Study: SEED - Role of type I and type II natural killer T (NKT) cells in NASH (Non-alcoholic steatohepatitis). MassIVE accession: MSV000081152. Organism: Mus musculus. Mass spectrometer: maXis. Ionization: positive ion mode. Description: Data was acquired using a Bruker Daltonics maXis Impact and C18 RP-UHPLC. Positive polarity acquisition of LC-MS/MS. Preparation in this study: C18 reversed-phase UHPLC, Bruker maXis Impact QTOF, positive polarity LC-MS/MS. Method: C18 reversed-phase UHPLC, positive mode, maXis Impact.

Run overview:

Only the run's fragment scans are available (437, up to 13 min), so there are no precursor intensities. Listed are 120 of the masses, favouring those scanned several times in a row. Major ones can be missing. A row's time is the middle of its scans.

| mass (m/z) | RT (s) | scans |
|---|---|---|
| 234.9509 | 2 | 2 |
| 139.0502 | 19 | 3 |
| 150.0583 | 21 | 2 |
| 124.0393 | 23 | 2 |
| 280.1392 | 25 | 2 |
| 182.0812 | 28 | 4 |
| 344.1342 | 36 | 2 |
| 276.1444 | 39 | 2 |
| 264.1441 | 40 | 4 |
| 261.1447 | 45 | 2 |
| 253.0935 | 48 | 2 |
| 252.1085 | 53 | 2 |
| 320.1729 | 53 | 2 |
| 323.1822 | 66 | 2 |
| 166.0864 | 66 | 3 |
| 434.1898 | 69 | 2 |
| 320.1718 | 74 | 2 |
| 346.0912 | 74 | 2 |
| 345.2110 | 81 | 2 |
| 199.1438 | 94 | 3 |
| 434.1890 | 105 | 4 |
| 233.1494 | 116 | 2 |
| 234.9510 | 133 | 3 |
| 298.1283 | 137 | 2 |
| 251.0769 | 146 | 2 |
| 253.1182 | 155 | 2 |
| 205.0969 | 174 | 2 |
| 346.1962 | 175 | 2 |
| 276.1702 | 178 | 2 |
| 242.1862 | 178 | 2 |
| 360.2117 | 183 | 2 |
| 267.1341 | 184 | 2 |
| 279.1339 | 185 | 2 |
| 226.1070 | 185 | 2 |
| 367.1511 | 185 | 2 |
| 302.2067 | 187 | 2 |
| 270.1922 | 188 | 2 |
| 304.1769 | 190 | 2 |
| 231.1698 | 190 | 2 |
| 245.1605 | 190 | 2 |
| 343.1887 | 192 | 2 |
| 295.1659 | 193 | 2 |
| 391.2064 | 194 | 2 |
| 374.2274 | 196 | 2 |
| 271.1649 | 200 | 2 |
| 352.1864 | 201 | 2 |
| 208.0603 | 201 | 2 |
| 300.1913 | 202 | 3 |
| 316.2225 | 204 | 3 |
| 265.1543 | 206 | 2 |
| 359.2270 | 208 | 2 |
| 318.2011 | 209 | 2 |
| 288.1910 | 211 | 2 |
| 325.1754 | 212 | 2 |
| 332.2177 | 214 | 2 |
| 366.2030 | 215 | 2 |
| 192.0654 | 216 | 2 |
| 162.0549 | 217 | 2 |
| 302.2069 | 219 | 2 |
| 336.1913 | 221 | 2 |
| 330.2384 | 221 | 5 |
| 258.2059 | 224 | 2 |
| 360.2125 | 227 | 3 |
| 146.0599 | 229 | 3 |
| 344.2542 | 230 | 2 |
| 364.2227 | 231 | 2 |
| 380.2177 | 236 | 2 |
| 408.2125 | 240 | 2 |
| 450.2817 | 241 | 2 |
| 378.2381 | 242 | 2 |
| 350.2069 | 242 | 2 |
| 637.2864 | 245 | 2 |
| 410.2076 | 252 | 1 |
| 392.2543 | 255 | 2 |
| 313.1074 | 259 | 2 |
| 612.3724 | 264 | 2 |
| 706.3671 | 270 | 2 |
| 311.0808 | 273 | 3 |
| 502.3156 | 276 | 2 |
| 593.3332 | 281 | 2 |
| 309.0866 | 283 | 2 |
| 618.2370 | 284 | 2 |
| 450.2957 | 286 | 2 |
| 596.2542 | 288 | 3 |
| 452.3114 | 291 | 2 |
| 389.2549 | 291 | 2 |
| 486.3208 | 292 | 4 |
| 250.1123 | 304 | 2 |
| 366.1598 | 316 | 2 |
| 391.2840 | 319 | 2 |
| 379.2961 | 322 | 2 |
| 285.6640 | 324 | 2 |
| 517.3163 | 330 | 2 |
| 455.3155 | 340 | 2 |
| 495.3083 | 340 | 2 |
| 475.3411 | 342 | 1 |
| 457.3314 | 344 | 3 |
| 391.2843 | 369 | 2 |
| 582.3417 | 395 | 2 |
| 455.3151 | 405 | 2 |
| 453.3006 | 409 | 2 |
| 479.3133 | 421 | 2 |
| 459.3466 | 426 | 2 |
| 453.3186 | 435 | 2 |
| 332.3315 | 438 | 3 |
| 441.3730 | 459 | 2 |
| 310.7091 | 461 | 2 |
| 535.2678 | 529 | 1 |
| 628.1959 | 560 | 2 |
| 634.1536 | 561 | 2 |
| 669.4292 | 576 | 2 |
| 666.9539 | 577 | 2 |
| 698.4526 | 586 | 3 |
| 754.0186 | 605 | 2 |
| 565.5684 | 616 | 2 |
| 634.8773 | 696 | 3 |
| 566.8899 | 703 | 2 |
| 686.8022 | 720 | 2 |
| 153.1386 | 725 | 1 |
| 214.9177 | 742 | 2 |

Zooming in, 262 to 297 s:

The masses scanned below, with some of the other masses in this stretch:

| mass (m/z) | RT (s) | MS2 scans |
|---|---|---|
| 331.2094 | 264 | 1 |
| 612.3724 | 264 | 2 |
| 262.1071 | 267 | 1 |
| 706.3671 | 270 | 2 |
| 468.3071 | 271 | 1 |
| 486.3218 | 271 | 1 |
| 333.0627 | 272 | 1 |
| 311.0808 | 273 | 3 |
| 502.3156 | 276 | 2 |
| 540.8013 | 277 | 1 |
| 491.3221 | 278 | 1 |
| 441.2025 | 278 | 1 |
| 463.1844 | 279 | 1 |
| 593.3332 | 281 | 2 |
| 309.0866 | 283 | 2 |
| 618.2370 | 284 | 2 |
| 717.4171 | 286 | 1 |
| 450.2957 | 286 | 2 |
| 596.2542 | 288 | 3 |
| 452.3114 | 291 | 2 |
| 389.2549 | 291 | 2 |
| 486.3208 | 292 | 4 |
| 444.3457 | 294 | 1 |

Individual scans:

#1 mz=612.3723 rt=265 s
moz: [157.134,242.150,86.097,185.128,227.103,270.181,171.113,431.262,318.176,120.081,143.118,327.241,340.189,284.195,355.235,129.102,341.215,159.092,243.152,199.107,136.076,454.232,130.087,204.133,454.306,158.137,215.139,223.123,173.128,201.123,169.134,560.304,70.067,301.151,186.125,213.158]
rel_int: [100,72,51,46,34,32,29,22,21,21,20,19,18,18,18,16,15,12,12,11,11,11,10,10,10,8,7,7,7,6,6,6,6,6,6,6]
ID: By mass alone: 173.128 C8H17N2O2+, 171.113 C8H15N2O2+, 169.134 C9H17N2O+, 159.092 C10H11N2+, 157.134 C8H17N2O+, 143.118 C7H15N2O+, 136.076 C8H10NO+, 129.102 C6H13N2O+, 86.097 C5H12N+. Commonly read as 86.097 (leucine or isoleucine immonium), though other structures fit.

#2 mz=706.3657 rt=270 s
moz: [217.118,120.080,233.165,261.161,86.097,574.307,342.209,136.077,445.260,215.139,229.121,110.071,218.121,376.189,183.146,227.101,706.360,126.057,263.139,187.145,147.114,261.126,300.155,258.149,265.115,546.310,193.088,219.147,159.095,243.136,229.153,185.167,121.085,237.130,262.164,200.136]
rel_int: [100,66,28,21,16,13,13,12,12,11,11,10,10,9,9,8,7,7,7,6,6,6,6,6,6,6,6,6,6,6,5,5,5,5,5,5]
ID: By mass alone: 110.071 C5H8N3+, 86.097 C5H12N+. Commonly read as 86.097 (leucine or isoleucine immonium), though other structures fit.

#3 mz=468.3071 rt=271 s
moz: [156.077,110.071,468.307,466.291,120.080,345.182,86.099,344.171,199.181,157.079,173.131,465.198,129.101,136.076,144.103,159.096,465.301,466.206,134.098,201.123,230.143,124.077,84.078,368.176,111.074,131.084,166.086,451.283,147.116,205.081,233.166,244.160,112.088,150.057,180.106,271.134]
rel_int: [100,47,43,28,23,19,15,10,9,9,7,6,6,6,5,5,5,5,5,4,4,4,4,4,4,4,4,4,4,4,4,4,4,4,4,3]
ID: Best ion formula, uncertain: C24H42N3O6+. Confidence 0.78. Likely class: Carboxylic acids and derivatives.
Fragment ions:
- 468.307 C24H42N3O6+ precursor
- 201.123 C9H17N2O3+
- 199.181 C11H23N2O+
- 156.077 C6H10N3O2+
- 144.103 C7H14NO2+
- 136.076 C8H10NO+
- 129.101 C6H13N2O+
- 110.071 C5H8N3+

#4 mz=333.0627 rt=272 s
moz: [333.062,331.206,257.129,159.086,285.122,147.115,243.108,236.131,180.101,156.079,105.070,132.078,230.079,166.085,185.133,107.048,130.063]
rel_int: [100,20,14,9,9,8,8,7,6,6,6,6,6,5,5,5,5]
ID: The ion is C12H14N4NaO4S+. This ion alone may not settle the call.

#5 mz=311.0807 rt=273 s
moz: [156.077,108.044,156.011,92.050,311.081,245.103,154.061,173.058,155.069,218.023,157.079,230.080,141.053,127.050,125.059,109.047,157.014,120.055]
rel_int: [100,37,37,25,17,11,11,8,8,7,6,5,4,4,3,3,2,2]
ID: Likely Sulfadimethoxine, COc1cc(NS(=O)(=O)c2ccc(N)cc2)nc(OC)n1 (C12H14N4O4S, [M+H]+). Confidence 0.79. Likely class: Benzene and substituted derivatives.
Fragment ions:
- 311.081 C12H15N4O4S+ precursor
- 245.103 C12H13N4O2+ loss of H2O2S
- 218.023 C6H8N3O4S+ from *S(=O)(=O)Nc1cc(OC)nc(OC)n1
- 156.077 C6H10N3O2+ from *Nc1cc(OC)nc(OC)n1
- 156.011 C6H6NO2S+ from *S(=O)(=O)c1ccc(N)cc1
- 154.061 C6H8N3O2+ from *Nc1cc(OC)nc(OC)n1
- 108.044 C6H6NO+
- 92.050 C6H6N+ from *c1ccc(N)cc1
Ranked candidates for C12H14N4O4S [M+H]+:
- Sulfadimethoxine, COc1cc(NS(=O)(=O)c2ccc(N)cc2)nc(OC)n1 (79%)
- sulphamoprine, COc1cc(OC)nc(NS(=O)(=O)c2ccc(N)cc2)n1 (9%)
- Sulfadoxine, COc1ncnc(NS(=O)(=O)c2ccc(N)cc2)c1OC (5%)
- something else (7%)

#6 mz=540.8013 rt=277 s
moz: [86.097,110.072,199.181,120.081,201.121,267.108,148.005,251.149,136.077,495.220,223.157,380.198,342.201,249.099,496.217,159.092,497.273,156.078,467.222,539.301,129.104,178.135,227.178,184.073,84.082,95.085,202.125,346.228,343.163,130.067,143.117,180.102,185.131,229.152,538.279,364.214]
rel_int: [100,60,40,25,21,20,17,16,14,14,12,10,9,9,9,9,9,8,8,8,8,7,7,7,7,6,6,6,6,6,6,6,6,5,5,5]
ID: By mass alone: 95.085 C7H11+.

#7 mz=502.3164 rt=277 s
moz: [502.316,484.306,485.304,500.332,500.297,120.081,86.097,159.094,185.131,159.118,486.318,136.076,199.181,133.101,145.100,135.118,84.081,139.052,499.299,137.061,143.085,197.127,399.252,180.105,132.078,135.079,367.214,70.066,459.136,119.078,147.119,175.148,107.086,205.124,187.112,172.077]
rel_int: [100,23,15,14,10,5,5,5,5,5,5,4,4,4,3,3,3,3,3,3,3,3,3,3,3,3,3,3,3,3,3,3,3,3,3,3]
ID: Best ion formula, uncertain: C29H44NO6+.

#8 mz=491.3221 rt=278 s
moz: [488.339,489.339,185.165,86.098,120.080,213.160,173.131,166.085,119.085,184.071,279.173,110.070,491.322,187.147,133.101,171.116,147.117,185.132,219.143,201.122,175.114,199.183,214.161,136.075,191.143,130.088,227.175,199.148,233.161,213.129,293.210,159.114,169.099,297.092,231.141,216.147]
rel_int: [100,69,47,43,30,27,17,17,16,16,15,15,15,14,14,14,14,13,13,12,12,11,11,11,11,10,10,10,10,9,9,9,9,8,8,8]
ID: Best ion formula, uncertain: C26H43N4O5+.

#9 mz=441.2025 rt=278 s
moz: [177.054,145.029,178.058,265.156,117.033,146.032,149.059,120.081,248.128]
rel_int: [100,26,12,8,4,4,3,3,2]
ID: Level 3: C24H28N2O6 | [M+H]+ | Diferuloyl putrescine or isomer | COc1cc(C=CC(=O)NCCCCNC(=O)C=Cc2ccc(O)c(OC)c2)ccc1O. Belongs to Benzenoids > Phenols.
Fragment ions:
- 248.128 C14H18NO3+
- 177.054 C10H9O3+
- 149.059 C9H9O2+
- 145.029 C9H5O2+
- 117.033 C8H5O+

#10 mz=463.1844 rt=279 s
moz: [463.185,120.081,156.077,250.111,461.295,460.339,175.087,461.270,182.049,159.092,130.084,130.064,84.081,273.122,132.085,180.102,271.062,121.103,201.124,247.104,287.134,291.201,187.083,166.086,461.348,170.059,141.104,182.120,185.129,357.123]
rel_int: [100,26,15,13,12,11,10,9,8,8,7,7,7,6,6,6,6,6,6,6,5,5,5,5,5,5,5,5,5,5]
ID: Elutes with scan 9, and together they fit one molecule, C24H28N2O6, as [M+H]+ there and [M+Na]+ here. The ion is then C24H28N2NaO6+.

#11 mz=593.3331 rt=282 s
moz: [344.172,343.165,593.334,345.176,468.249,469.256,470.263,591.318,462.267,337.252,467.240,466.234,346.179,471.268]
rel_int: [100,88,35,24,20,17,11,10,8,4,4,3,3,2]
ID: C33H45N4O6+; most likely C33H44N4O6 as [M+H]+. No structure assigned. Confidence 0.88. Likely class: Tetrapyrroles and derivatives.
Fragment ions:
- 593.334 C33H45N4O6+ precursor
- 469.256 C26H35N3O5+•
- 468.249 C26H34N3O5+
- 344.172 C19H24N2O4+•
- 343.165 C19H23N2O4+
Ranked candidates for C33H44N4O6 [M+H]+:
- CCC1=C(C)C(=O)NC1CC1=NC(=Cc2[nH]c(CC3NC(=O)C(CC)C3C)c(C)c2CCC(=O)O)C(CCC(=O)O)=C1C (in silico) (12%)
- CCC=C(C)C(Cc1[nH]c(C=C2N=C(CC3NC(=O)C(C)=C3CC)C(C)=C2CCC(=O)O)c(CCC(=O)O)c1C)NC=O (4%)
- something else (84%)

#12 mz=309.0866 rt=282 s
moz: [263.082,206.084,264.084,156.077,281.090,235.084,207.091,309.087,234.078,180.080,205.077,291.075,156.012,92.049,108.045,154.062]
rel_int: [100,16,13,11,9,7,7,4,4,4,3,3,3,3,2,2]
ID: Likely Flazin, O=C(O)c1cc2c([nH]c3ccccc32)c(-c2ccc(CO)o2)n1 (C17H12N2O4, [M+H]+). Confidence 0.81. Likely class: Harmala alkaloids.
Fragment ions:
- 309.087 C17H13N2O4+ precursor
- 263.082 C16H11N2O2+ loss of CH2O2
- 207.091 C14H11N2+
- 206.084 C14H10N2+•
Ranked candidates for C17H12N2O4 [M+H]+:
- Flazin, O=C(O)c1cc2c([nH]c3ccccc32)c(-c2ccc(CO)o2)n1 (81%)
- something else (19%)

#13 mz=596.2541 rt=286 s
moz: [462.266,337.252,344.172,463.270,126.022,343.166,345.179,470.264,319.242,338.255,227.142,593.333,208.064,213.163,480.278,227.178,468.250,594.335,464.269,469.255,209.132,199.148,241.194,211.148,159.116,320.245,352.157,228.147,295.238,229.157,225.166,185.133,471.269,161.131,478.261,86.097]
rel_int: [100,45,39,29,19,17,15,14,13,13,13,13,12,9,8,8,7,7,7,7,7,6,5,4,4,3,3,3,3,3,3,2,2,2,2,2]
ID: [M+H]+ of C26H45NO10S2; a weak lead is 3-Sulfocholyltaurine, CC(CCC(=O)NCCS(=O)(=O)O)C1CCC2C3C(O)CC4CC(OS(=O)(=O)O)CCC4(C)C3CC(O)C12C or something close to it. Confidence 0.52. Likely class: Steroids and steroid derivatives.
Fragment ions:
- 344.172 C17H30NO2S2+
- 337.252 C24H33O+
- 319.242 C24H31+
- 241.194 C18H25+
- 227.178 C17H23+
- 227.142 C16H19O+
- 213.163 C16H21+
- 211.148 C16H19+
- 209.132 C16H17+
- 208.064 C7H14NO4S+
- 199.148 C15H19+
- 126.022 C2H8NO3S+
Ranked candidates for C26H45NO10S2 [M+H]+:
- 3-Sulfocholyltaurine, CC(CCC(=O)NCCS(=O)(=O)O)C1CCC2C3C(O)CC4CC(OS(=O)(=O)O)CCC4(C)C3CC(O)C12C (40%)
- CC(CCC(=O)NCCS(=O)(=O)O)C1CCC2C3C(OS(=O)(=O)O)CC4CC(O)CCC4(C)C3CC(O)C12C (13%)
- CC(CCC(=O)NCCS(=O)(=O)O)C1CCC2C3C(OS(=O)(=O)O)C(O)C4CC(O)CCC4(C)C3CCC12C (6%)
- something else (41%)

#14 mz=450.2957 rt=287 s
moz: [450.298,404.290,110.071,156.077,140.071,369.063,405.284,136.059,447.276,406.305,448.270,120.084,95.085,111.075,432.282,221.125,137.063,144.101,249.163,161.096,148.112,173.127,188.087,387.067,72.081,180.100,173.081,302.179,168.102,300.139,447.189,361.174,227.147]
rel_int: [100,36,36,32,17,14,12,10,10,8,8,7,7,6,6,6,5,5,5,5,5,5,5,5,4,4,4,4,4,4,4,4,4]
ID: C24H40N3O5+; most likely C24H39N3O5 as [M+H]+. No structure assigned. Confidence 0.76. Likely class: Carboxylic acids and derivatives.
Fragment ions:
- 450.298 C24H40N3O5+ precursor
- 404.290 C23H38N3O3+ loss of CH2O2
- 302.179 C21H22N2+•
- 173.081 C8H13O4+
- 168.102 C9H14NO2+
- 161.096 C11H13O+
- 156.077 C6H10N3O2+
- 148.112 C10H14N+
- 144.101 C7H14NO2+
- 140.071 C7H10NO2+
- 110.071 C5H8N3+
- 95.085 C7H11+
- 72.081 C4H10N+

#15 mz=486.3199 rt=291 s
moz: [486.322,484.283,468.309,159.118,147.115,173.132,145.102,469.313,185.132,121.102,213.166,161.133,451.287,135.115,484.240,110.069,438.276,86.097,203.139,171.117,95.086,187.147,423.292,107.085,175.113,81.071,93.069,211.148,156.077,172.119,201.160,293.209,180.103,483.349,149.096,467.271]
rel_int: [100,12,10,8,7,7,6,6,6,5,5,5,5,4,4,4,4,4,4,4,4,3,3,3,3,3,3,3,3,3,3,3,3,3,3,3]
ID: The ion is C29H44NO5+. This scan alone may not settle the call.

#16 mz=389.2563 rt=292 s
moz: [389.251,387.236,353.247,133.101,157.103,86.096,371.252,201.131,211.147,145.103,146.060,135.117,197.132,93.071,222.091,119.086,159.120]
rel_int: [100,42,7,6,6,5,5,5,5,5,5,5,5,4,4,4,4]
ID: By mass alone: 135.117 C10H15+, 133.101 C10H13+.

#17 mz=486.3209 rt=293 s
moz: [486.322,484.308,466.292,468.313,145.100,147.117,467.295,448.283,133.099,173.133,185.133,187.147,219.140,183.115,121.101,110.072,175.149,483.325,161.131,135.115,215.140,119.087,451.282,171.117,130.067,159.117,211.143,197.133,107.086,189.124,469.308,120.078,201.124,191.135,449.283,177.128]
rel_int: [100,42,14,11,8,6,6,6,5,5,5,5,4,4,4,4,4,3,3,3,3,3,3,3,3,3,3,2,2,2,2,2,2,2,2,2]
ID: The ion is C29H44NO5+. This scan alone may not settle the call.

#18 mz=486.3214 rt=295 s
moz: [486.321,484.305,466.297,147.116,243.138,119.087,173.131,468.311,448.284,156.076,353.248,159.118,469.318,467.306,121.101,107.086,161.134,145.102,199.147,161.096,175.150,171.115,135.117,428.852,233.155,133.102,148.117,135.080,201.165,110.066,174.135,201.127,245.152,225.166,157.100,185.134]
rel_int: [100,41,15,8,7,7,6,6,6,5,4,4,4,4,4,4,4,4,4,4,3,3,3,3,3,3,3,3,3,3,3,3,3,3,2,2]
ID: The ion is C29H44NO5+.

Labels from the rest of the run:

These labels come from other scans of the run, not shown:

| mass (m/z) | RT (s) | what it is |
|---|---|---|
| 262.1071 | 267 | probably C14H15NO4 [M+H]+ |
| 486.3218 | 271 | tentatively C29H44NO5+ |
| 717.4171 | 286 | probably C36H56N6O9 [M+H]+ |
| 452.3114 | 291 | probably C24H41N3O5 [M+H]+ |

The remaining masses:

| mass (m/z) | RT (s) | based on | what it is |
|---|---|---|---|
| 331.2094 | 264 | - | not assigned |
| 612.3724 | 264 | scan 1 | not assigned |
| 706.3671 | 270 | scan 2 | not assigned |
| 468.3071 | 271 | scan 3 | tentatively C24H42N3O6+ |
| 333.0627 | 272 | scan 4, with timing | probably [M+Na]+ of the molecule that gives 311.0808 (likely Sulfadimethoxine), often an added standard |
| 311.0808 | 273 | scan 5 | likely Sulfadimethoxine, C12H14N4O4S [M+H]+, often an added standard |
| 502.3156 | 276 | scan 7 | tentatively C29H44NO6+ |
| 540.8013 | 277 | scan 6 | not assigned |
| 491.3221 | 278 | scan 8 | tentatively C26H43N4O5+ |
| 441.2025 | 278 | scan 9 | tentatively Diferuloyl putrescine or an isomer, C24H28N2O6 [M+H]+ |
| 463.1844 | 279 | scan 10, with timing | probably [M+Na]+ of the molecule that gives 441.2025 (tentatively Diferuloyl putrescine or an isomer) |
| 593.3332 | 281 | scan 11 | probably C33H44N4O6 [M+H]+ |
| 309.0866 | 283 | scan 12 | likely Flazin, C17H12N2O4 [M+H]+ |
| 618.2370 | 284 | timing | probably [M+Na]+ of the molecule that gives 596.2542 (tentatively 3-Sulfocholyltaurine or an isomer) |
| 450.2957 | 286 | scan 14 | probably C24H39N3O5 [M+H]+ |
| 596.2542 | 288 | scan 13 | tentatively 3-Sulfocholyltaurine or an isomer, C26H45NO10S2 [M+H]+ |
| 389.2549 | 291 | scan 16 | not assigned |
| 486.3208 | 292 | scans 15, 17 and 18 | probably C29H44NO5+ |
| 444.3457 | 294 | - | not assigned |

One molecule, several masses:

- At 273 s, 2 masses probably come from one molecule, likely Sulfadimethoxine (C12H14N4O4S), often an added standard: 311.0808 [M+H]+ and 333.0627 [M+Na]+.
- At 278 s, 2 masses probably come from one molecule, tentatively Diferuloyl putrescine or an isomer (C24H28N2O6): 441.2025 [M+H]+ and 463.1844 [M+Na]+.
- At 288 s, 2 masses probably come from one molecule, tentatively 3-Sulfocholyltaurine or an isomer (C26H45NO10S2): 596.2542 [M+H]+ and 618.2370 [M+Na]+.